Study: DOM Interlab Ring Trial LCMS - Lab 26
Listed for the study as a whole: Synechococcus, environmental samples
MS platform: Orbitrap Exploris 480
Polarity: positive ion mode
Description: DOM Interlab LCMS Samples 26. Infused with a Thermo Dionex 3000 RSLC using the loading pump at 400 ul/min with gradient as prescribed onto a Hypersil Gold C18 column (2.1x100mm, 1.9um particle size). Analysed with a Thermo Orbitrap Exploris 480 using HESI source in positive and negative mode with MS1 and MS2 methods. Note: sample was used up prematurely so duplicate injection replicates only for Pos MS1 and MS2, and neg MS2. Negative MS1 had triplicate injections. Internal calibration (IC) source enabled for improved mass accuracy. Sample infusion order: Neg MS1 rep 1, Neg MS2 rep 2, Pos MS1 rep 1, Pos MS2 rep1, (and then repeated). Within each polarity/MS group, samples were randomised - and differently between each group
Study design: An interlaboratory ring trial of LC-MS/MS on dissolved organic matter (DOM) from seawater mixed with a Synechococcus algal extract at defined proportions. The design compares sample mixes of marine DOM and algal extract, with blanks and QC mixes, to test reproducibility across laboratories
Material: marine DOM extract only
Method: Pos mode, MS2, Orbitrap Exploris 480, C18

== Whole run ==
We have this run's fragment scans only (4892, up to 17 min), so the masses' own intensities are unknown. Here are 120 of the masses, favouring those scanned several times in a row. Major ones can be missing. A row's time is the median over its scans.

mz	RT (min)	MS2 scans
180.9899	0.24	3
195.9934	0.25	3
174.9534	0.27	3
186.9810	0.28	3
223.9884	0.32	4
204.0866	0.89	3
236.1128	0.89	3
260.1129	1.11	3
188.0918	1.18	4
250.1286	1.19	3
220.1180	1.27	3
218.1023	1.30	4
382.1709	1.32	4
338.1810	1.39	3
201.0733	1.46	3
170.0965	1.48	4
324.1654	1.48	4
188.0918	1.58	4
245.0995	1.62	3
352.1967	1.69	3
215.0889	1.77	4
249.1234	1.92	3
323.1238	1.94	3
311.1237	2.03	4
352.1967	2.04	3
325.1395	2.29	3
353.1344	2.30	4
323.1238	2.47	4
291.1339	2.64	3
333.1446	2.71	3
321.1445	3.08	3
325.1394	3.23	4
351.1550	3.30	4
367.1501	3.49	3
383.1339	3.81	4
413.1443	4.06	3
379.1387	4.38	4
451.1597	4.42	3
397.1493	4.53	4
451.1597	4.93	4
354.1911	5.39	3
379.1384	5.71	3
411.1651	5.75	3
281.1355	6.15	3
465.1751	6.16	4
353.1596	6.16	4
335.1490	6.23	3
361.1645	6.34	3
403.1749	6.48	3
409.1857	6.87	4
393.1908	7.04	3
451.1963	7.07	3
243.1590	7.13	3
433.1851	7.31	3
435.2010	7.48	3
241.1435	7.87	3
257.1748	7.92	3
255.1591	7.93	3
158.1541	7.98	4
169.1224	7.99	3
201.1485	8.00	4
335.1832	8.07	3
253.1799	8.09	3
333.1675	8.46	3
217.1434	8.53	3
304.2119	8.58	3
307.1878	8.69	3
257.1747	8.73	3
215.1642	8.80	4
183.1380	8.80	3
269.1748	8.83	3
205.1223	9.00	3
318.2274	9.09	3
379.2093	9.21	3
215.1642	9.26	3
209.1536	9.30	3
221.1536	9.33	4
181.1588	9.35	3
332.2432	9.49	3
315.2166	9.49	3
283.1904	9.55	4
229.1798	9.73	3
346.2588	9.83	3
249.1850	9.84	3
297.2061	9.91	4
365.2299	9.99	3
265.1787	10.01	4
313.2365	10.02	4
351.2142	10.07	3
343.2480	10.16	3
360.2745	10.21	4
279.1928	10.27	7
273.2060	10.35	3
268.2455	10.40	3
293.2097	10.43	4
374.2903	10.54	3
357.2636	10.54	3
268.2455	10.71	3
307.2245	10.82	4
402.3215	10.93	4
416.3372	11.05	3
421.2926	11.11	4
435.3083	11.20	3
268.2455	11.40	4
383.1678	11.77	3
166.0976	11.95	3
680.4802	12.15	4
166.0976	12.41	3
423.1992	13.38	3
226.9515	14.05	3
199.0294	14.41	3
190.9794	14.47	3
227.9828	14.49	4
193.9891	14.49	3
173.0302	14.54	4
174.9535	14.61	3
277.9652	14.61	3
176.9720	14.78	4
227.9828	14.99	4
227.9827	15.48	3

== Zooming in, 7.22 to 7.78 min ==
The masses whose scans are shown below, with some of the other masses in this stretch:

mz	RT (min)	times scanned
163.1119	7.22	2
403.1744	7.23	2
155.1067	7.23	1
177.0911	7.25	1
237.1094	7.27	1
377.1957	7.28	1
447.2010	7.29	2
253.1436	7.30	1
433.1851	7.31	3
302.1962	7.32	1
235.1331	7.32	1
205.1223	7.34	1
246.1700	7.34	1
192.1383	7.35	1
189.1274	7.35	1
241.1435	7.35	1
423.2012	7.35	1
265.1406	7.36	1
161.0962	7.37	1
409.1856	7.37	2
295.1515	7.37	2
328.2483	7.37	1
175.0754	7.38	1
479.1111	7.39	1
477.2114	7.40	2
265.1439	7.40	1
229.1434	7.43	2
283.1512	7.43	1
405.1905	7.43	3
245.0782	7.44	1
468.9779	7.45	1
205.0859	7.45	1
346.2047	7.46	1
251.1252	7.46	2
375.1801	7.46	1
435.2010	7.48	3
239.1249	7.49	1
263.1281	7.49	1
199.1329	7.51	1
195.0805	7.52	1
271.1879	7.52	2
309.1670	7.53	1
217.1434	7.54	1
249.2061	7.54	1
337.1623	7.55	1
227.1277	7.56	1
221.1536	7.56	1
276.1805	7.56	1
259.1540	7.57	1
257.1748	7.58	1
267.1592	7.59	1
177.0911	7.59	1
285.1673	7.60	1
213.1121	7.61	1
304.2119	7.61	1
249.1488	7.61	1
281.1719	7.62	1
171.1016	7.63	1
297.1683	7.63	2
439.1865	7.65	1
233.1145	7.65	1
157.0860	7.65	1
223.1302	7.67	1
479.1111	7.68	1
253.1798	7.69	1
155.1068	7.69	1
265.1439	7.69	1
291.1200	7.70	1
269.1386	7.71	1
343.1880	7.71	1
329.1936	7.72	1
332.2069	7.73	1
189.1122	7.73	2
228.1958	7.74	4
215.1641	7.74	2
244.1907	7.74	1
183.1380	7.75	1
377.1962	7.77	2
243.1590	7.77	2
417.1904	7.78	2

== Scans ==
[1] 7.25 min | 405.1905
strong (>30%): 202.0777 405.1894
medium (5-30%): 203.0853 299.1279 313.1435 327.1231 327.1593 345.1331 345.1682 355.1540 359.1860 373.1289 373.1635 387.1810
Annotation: Ion C22H29O7+, likely [M+H]+ of C22H28O7; structure open.
Annotated peaks:
- 299.1279 = C18H19O4+
- 313.1435 = C19H21O4+
- 327.1231 = C19H19O5+
- 327.1593 = C20H23O4+
- 345.1331 = C19H21O6+
- 355.1540 = C21H23O5+
- 359.1860 = C21H27O5+
- 373.1635 = C21H25O6+
- 387.1810 = C22H27O6+
- 405.1894 = C22H29O7+ (precursor)

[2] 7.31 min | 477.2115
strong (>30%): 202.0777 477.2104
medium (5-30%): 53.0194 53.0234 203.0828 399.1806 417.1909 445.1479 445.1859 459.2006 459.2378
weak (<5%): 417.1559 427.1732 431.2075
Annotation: Ion formula probably C25H33O9+.
Annotated peaks:
- 399.1806 = C23H27O6+
- 417.1909 = C23H29O7+
- 431.2075 = C24H31O7+
- 445.1859 = C24H29O8+
- 459.2006 = C25H31O8+
- 477.2104 = C25H33O9+ (precursor)

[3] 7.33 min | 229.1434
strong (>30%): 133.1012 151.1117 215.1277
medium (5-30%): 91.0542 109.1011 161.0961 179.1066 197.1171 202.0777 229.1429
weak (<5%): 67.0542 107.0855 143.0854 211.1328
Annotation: Composition C12H21O4+; not identified further.
Annotated peaks:
- 91.0542 = C7H7+
- 109.1011 = C8H13+
- 133.1012 = C10H13+
- 151.1117 = C10H15O+
- 161.0961 = C11H13O+
- 179.1066 = C11H15O2+
- 197.1171 = C11H17O3+
- 215.1277 = C11H19O4+
- 229.1429 = C12H21O4+ (precursor)

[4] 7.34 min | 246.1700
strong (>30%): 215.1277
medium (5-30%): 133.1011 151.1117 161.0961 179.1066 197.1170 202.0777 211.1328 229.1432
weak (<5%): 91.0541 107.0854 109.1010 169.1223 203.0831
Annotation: Composition C12H24NO4+; not identified further.
Annotated peaks:
- 133.1011 = C10H13+
- 151.1117 = C10H15O+
- 161.0961 = C11H13O+
- 179.1066 = C11H15O2+
- 197.1170 = C11H17O3+
- 211.1328 = C12H19O3+
- 215.1277 = C11H19O4+
- 229.1432 = C12H21O4+

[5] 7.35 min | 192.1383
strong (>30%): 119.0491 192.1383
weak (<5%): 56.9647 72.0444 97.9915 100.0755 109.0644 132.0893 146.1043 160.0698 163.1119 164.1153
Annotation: Composition C12H18NO+; not identified further. Likely class: Benzene and substituted derivatives.
Annotated peaks:
- 100.0755 = C5H10NO+
- 119.0491 = C8H7O+
- 163.1119 = C11H15O+
- 192.1383 = C12H18NO+ (precursor)

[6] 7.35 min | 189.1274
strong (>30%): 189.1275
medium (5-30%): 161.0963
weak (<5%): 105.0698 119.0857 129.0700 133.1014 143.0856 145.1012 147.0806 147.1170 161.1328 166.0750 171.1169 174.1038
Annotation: Composition C13H17O+; not identified further.
Annotated peaks:
- 105.0698 = C8H9+
- 119.0857 = C9H11+
- 129.0700 = C10H9+
- 133.1014 = C10H13+
- 143.0856 = C11H11+
- 145.1012 = C11H13+
- 147.0806 = C10H11O+
- 147.1170 = C11H15+
- 161.0963 = C11H13O+
- 161.1328 = C12H17+
- 171.1169 = C13H15+
- 174.1038 = C12H14O+•
- 189.1275 = C13H17O+ (precursor)

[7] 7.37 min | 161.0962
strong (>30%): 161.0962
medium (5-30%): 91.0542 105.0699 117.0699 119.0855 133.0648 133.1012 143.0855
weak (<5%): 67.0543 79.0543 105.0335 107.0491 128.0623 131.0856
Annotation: Composition C11H13O+; not identified further.
Annotated peaks:
- 67.0543 = C5H7+
- 79.0543 = C6H7+
- 91.0542 = C7H7+
- 105.0335 = C7H5O+
- 105.0699 = C8H9+
- 107.0491 = C7H7O+
- 117.0699 = C9H9+
- 119.0855 = C9H11+
- 128.0623 = C10H8+•
- 131.0856 = C10H11+
- 133.0648 = C9H9O+
- 133.1012 = C10H13+
- 143.0855 = C11H11+
- 161.0962 = C11H13O+ (precursor)

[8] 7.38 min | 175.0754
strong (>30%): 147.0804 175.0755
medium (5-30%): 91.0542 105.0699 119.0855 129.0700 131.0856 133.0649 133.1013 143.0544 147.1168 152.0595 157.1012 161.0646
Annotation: Composition C11H11O2+; not identified further.
Annotated peaks:
- 91.0542 = C7H7+
- 105.0699 = C8H9+
- 119.0855 = C9H11+
- 129.0700 = C10H9+
- 131.0856 = C10H11+
- 133.0649 = C9H9O+
- 147.0804 = C10H11O+
- 175.0755 = C11H11O2+ (precursor)

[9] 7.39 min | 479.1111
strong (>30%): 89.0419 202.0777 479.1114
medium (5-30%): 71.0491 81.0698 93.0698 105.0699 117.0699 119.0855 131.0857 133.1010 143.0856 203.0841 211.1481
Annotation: By mass alone: 143.0856 C11H11+, 133.1010 C10H13+, 131.0857 C10H11+, 119.0855 C9H11+, 117.0699 C9H9+, 105.0699 C8H9+, 93.0698 C7H9+, 81.0698 C6H9+, 71.0491 C4H7O+. Formula: undetermined. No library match.

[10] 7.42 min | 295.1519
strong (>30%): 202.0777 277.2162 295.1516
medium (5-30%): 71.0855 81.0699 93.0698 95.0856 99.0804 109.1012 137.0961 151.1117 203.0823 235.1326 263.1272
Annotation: Ion formula probably C14H24NaO5+. The call may need more than this one scan.

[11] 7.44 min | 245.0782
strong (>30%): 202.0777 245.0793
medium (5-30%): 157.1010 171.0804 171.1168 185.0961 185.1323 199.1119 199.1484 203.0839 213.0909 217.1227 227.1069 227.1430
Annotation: Ion formula probably C12H14NaO4+. Another ion of the same compound would help confirm this.

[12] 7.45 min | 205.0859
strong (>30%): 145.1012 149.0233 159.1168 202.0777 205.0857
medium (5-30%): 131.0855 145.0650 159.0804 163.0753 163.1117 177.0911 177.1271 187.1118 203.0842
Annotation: Composition C12H13O3+; not identified further.
Annotated peaks:
- 131.0855 = C10H11+
- 145.0650 = C10H9O+
- 149.0233 = C8H5O3+
- 159.0804 = C11H11O+
- 163.0753 = C10H11O2+
- 177.0911 = C11H13O2+

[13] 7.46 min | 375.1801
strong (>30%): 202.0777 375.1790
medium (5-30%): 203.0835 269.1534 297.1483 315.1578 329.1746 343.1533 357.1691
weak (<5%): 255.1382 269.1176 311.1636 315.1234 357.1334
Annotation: Ion C21H27O6+, likely [M+H]+ of C21H26O6; structure open.
Annotated peaks:
- 255.1382 = C17H19O2+
- 269.1176 = C17H17O3+
- 269.1534 = C18H21O2+
- 297.1483 = C19H21O3+
- 311.1636 = C20H23O3+
- 315.1234 = C18H19O5+
- 329.1746 = C20H25O4+
- 343.1533 = C20H23O5+
- 357.1691 = C21H25O5+
- 375.1790 = C21H27O6+ (precursor)

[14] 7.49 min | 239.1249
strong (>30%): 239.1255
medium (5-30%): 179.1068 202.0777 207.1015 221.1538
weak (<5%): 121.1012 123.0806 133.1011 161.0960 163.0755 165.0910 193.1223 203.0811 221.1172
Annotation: Ion formula probably C11H20NaO4+. Another ion of the same compound would help confirm this.

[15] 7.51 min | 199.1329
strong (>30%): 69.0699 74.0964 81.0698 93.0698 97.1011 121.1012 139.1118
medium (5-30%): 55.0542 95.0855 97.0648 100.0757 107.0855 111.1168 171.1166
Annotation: Composition C11H19O3+; not identified further.
Annotated peaks:
- 55.0542 = C4H7+
- 69.0699 = C5H9+
- 81.0698 = C6H9+
- 93.0698 = C7H9+
- 95.0855 = C7H11+
- 97.0648 = C6H9O+
- 97.1011 = C7H13+
- 107.0855 = C8H11+
- 111.1168 = C8H15+
- 121.1012 = C9H13+
- 139.1118 = C9H15O+

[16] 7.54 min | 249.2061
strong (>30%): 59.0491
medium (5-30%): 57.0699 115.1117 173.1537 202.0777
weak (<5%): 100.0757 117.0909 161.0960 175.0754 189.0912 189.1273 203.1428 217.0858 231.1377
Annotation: Ion C13H29O4+, likely [M+H]+ of C13H28O4; structure open. Likely class: Organooxygen compounds.
Annotated peaks:
- 57.0699 = C4H9+
- 59.0491 = C3H7O+
- 115.1117 = C7H15O+
- 117.0909 = C6H13O2+
- 173.1537 = C10H21O2+
Candidates for C13H28O4 [M+H]+, with the chance of each:
- Tri(propylene glycol) butyl ether, CCCCOCC(C)OCC(C)OCC(C)O (11%)
- 2-[2-(2-butoxypropoxy)propoxy]propan-1-ol, CCCCOC(C)COC(C)COC(C)CO (4%)
- 3-[3-(3-butoxypropoxy)propoxy]propan-1-ol, CCCCOCCCOCCCOCCCO (3%)
- not listed (82%)

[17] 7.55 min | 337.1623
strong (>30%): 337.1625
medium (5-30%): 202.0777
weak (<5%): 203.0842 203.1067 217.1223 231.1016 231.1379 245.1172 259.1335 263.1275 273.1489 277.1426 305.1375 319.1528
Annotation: Composition C16H26NaO6+; not identified further. Another ion of the same compound would help confirm this.

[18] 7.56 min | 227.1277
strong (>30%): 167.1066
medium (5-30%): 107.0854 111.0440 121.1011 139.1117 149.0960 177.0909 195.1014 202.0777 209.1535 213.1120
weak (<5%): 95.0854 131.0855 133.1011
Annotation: Composition C12H19O4+; not identified further.
Annotated peaks:
- 95.0854 = C7H11+
- 107.0854 = C8H11+
- 111.0440 = C6H7O2+
- 121.1011 = C9H13+
- 133.1011 = C10H13+
- 139.1117 = C9H15O+
- 149.0960 = C10H13O+
- 167.1066 = C10H15O2+
- 177.0909 = C11H13O2+
- 195.1014 = C11H15O3+
- 213.1120 = C11H17O4+

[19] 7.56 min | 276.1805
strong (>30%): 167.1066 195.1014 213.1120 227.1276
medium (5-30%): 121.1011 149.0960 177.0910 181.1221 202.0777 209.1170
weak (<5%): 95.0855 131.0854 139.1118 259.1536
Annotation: Composition C13H26NO5+; not identified further.
Annotated peaks:
- 121.1011 = C9H13+
- 139.1118 = C9H15O+
- 149.0960 = C10H13O+
- 167.1066 = C10H15O2+
- 177.0910 = C11H13O2+
- 181.1221 = C11H17O2+
- 195.1014 = C11H15O3+
- 209.1170 = C12H17O3+
- 213.1120 = C11H17O4+
- 227.1276 = C12H19O4+

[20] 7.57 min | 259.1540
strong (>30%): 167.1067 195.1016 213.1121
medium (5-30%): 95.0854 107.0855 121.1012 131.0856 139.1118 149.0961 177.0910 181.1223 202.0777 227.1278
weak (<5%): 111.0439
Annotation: [M+H]+ of C13H22O5; a weak lead is dimethyl 4-oxoundecanedioate, COC(=O)CCCCCCC(=O)CCC(=O)OC or something close to it.
Annotated peaks:
- 95.0854 = C7H11+
- 107.0855 = C8H11+
- 111.0439 = C6H7O2+
- 121.1012 = C9H13+
- 131.0856 = C10H11+
- 139.1118 = C9H15O+
- 149.0961 = C10H13O+
- 167.1067 = C10H15O2+
- 177.0910 = C11H13O2+
- 181.1223 = C11H17O2+
- 195.1016 = C11H15O3+
- 213.1121 = C11H17O4+
- 227.1278 = C12H19O4+
Candidates for C13H22O5 [M+H]+, with the chance of each:
- dimethyl 4-oxoundecanedioate, COC(=O)CCCCCCC(=O)CCC(=O)OC (14%)
- not listed (86%)

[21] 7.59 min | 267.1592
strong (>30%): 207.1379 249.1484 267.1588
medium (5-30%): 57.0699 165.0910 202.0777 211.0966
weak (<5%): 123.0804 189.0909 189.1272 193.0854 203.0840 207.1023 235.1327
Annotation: Composition C15H23O4+; not identified further.
Annotated peaks:
- 57.0699 = C4H9+
- 165.0910 = C10H13O2+
- 207.1379 = C13H19O2+
- 211.0966 = C11H15O4+
- 249.1484 = C15H21O3+
- 267.1588 = C15H23O4+ (precursor)

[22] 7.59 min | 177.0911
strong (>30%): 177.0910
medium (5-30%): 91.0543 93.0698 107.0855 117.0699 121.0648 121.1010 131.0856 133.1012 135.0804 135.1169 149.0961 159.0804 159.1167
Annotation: Composition C11H13O2+; not identified further.
Annotated peaks:
- 91.0543 = C7H7+
- 93.0698 = C7H9+
- 107.0855 = C8H11+
- 117.0699 = C9H9+
- 121.0648 = C8H9O+
- 121.1010 = C9H13+
- 131.0856 = C10H11+
- 133.1012 = C10H13+
- 135.0804 = C9H11O+
- 149.0961 = C10H13O+
- 159.0804 = C11H11O+
- 177.0910 = C11H13O2+ (precursor)

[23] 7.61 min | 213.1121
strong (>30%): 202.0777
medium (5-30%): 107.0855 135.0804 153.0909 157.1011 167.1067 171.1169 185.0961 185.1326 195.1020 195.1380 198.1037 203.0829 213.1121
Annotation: Ion formula probably C11H17O4+.

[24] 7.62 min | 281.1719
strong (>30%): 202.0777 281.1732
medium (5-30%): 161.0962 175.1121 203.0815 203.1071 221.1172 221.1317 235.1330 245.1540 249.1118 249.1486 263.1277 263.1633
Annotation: Formula: undetermined. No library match.

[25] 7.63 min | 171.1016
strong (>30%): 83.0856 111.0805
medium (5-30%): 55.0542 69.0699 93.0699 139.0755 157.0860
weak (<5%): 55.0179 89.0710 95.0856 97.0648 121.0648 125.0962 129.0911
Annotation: Level 3: related to the [M+H-H2O]+ ion of Suberic acid, O=C(O)CCCCCCC(=O)O, with +CH2 (+14.0157 Da). Ion formula C9H15O3+. The formula is firmer than the structure.
Annotated peaks:
- 55.0179 = C3H3O+
- 55.0542 = C4H7+
- 69.0699 = C5H9+
- 83.0856 = C6H11+
- 93.0699 = C7H9+
- 95.0856 = C7H11+
- 97.0648 = C6H9O+
- 111.0805 = C7H11O+
- 121.0648 = C8H9O+
- 125.0962 = C8H13O+
- 139.0755 = C8H11O2+
- 157.0860 = C8H13O3+

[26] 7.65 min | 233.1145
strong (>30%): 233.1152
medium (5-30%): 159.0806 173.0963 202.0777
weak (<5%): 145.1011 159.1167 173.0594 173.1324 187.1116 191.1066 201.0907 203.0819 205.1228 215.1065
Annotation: Composition C12H18NaO3+; not identified further. Another ion of the same compound would help confirm this.

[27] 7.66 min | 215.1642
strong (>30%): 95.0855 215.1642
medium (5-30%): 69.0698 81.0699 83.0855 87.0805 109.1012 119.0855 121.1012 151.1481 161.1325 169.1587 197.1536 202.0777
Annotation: Level 3: related to the [M+H-H2O]+ ion of Dodecanedioic acid, O=C(O)CCCCCCCCCCC(=O)O, with +H2 (+2.0157 Da). Ion formula C12H23O3+. The formula is firmer than the structure.
Annotated peaks:
- 69.0698 = C5H9+
- 81.0699 = C6H9+
- 83.0855 = C6H11+
- 87.0805 = C5H11O+
- 95.0855 = C7H11+
- 109.1012 = C8H13+
- 119.0855 = C9H11+
- 121.1012 = C9H13+
- 151.1481 = C11H19+
- 161.1325 = C12H17+
- 169.1587 = C11H21O+
- 215.1642 = C12H23O3+ (precursor)

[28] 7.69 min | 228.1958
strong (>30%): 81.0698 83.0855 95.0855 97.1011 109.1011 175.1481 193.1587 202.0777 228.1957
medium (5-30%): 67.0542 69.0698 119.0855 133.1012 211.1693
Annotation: Composition C13H26NO2+; not identified further. Likely class: Fatty Acyls.
Annotated peaks:
- 67.0542 = C5H7+
- 69.0698 = C5H9+
- 81.0698 = C6H9+
- 83.0855 = C6H11+
- 95.0855 = C7H11+
- 97.1011 = C7H13+
- 109.1011 = C8H13+
- 119.0855 = C9H11+
- 133.1012 = C10H13+
- 175.1481 = C13H19+
- 193.1587 = C13H21O+
- 211.1693 = C13H23O2+
- 228.1957 = C13H26NO2+ (precursor)

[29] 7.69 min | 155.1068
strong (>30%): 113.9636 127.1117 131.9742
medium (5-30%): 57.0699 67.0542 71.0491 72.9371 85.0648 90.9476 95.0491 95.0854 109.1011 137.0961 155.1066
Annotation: Composition C9H15O2+; not identified further.
Annotated peaks:
- 57.0699 = C4H9+
- 67.0542 = C5H7+
- 71.0491 = C4H7O+
- 85.0648 = C5H9O+
- 95.0491 = C6H7O+
- 95.0854 = C7H11+
- 109.1011 = C8H13+
- 127.1117 = C8H15O+
- 137.0961 = C9H13O+
- 155.1066 = C9H15O2+ (precursor)

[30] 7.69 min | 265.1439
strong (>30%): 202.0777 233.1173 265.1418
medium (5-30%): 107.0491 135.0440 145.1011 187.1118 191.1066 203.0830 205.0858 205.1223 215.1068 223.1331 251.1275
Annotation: Neutral losses: CH4O to 233.1173, C2H2O to 223.1331, C2H4O2 to 205.1223. By mass alone: 145.1011 C11H13+, 107.0491 C7H7O+. Formula: undetermined. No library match.

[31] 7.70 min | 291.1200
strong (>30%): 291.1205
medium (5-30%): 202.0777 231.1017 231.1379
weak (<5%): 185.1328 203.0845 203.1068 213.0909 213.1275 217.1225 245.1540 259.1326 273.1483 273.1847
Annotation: Composition C14H20NaO5+; not identified further. Another ion of the same compound would help confirm this.

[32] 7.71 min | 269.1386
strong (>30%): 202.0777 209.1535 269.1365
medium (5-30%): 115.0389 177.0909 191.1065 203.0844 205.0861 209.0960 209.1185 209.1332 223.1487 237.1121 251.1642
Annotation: Neutral losses: CH4O to 237.1121, C2H4O2 to 209.1185. By mass alone: 115.0389 C5H7O3+. Formula: undetermined. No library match.

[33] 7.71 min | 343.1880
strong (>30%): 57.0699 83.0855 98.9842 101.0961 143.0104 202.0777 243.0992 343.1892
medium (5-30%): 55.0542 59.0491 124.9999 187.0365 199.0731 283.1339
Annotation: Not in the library, but it fragments like Bis(2-butoxyethyl) hydrogen phosphate (CCCCOCCOP(=O)(O)OCCOCCCC) offset by +44.0262 = +C2H4O. Likely C14H31O7P, observed as [M+H]+. Treat the relationship as a lead only.
Annotated peaks:
- 55.0542 = C4H7+
- 57.0699 = C4H9+
- 59.0491 = C3H7O+
- 83.0855 = C6H11+
- 98.9842 = H4O4P+
- 101.0961 = C6H13O+
- 143.0104 = C2H8O5P+
- 187.0365 = C4H12O6P+
- 199.0731 = C6H16O5P+
- 243.0992 = C8H20O6P+
- 343.1892 = C14H32O7P+ (precursor)

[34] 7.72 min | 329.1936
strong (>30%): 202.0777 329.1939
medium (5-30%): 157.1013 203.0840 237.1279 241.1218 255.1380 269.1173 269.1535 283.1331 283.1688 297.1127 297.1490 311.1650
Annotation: By mass alone: 157.1013 C12H13+. Formula: undetermined. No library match.

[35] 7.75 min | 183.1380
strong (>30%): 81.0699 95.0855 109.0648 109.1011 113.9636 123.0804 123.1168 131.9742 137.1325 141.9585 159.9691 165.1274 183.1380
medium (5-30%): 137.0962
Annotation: Ion C11H19O2+, likely [M+H]+ of C11H18O2; structure open.
Annotated peaks:
- 81.0699 = C6H9+
- 95.0855 = C7H11+
- 109.0648 = C7H9O+
- 109.1011 = C8H13+
- 123.0804 = C8H11O+
- 123.1168 = C9H15+
- 137.0962 = C9H13O+
- 137.1325 = C10H17+
- 165.1274 = C11H17O+
- 183.1380 = C11H19O2+ (precursor)

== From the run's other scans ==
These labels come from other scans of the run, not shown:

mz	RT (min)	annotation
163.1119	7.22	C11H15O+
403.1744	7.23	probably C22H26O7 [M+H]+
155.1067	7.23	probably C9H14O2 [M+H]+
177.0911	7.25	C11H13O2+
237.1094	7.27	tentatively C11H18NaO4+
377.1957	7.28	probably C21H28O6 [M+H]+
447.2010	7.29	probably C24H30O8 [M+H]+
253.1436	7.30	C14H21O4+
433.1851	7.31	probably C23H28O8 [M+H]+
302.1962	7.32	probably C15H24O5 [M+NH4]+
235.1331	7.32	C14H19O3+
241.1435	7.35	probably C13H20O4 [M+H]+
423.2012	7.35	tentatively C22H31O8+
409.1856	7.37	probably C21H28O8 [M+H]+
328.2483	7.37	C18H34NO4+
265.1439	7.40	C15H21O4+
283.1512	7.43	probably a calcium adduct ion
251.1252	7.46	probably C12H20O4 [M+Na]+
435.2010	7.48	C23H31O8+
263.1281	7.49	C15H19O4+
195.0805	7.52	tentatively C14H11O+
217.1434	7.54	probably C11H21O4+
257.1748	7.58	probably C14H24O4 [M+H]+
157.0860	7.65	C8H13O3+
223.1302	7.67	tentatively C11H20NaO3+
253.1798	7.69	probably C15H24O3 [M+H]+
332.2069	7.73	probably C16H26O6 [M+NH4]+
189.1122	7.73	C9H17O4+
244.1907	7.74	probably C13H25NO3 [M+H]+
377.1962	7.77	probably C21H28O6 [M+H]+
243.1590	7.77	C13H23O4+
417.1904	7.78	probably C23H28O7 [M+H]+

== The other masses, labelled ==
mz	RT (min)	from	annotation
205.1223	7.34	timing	probably [M+H-2H2O]+ of the molecule that gives 241.1435 (C13H20O4)
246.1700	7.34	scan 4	C12H24NO4+
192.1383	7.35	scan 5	C12H18NO+
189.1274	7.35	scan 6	C13H17O+
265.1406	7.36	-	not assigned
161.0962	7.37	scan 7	C11H13O+
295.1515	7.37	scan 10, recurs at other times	tentatively C14H24NaO5+ (perhaps background, or a peak's tail)
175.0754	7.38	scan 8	C11H11O2+
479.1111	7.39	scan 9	not assigned
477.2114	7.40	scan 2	tentatively C25H33O9+
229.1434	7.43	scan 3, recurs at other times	C12H21O4+ (perhaps background, or a peak's tail)
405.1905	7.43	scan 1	probably C22H28O7 [M+H]+
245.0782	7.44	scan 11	tentatively C12H14NaO4+
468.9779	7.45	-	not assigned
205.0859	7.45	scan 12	C12H13O3+
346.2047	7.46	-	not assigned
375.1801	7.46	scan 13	probably C21H26O6 [M+H]+
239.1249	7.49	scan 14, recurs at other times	tentatively C11H20NaO4+ (perhaps background, or a peak's tail)
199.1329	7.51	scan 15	C11H19O3+
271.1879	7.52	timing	probably [M+Na]+ of the molecule that gives 249.2061 (C13H28O4)
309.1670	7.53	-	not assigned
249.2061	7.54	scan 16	probably C13H28O4 [M+H]+
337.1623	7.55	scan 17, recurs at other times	probably C16H26NaO6+ (perhaps background, or a peak's tail)
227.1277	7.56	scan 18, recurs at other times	C12H19O4+ (perhaps background, or a peak's tail)
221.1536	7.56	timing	probably [M+H-2H2O]+ of the molecule that gives 257.1748 (C14H24O4)
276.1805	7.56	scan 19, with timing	probably [M+NH4]+ of the molecule that gives 259.1540 (tentatively dimethyl 4-oxoundecanedioate or an isomer)
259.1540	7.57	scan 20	tentatively dimethyl 4-oxoundecanedioate or an isomer, C13H22O5 [M+H]+
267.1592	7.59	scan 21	C15H23O4+
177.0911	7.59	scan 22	C11H13O2+
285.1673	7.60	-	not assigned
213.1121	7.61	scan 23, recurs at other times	tentatively C11H17O4+ (perhaps background, or a peak's tail)
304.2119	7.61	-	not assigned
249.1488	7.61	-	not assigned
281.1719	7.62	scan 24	not assigned
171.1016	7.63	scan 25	C9H15O3+
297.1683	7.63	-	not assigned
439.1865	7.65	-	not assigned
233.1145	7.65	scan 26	probably C12H18NaO3+
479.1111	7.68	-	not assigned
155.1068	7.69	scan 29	C9H15O2+
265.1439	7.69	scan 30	not assigned
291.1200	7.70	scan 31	probably C14H20NaO5+
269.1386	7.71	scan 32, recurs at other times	not assigned (perhaps background, or a peak's tail)
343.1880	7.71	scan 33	probably C14H31O7P [M+H]+
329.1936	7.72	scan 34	not assigned
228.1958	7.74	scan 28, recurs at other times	C13H26NO2+ (perhaps background, or a peak's tail)
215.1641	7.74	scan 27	C12H23O3+
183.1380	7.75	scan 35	probably C11H18O2 [M+H]+

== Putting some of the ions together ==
- At 7.35 min, 2 masses probably come from one molecule, C13H20O4: 241.1435 [M+H]+ and 205.1223 [M+H-2H2O]+.
- At 7.54 min, 2 masses probably come from one molecule, C13H28O4: 249.2061 [M+H]+ and 271.1879 [M+Na]+.
- At 7.57 min, 2 masses probably come from one molecule, tentatively dimethyl 4-oxoundecanedioate or an isomer (C13H22O5): 259.1540 [M+H]+ and 276.1805 [M+NH4]+.
- At 7.58 min, 2 masses probably come from one molecule, C14H24O4: 257.1748 [M+H]+ and 221.1536 [M+H-2H2O]+.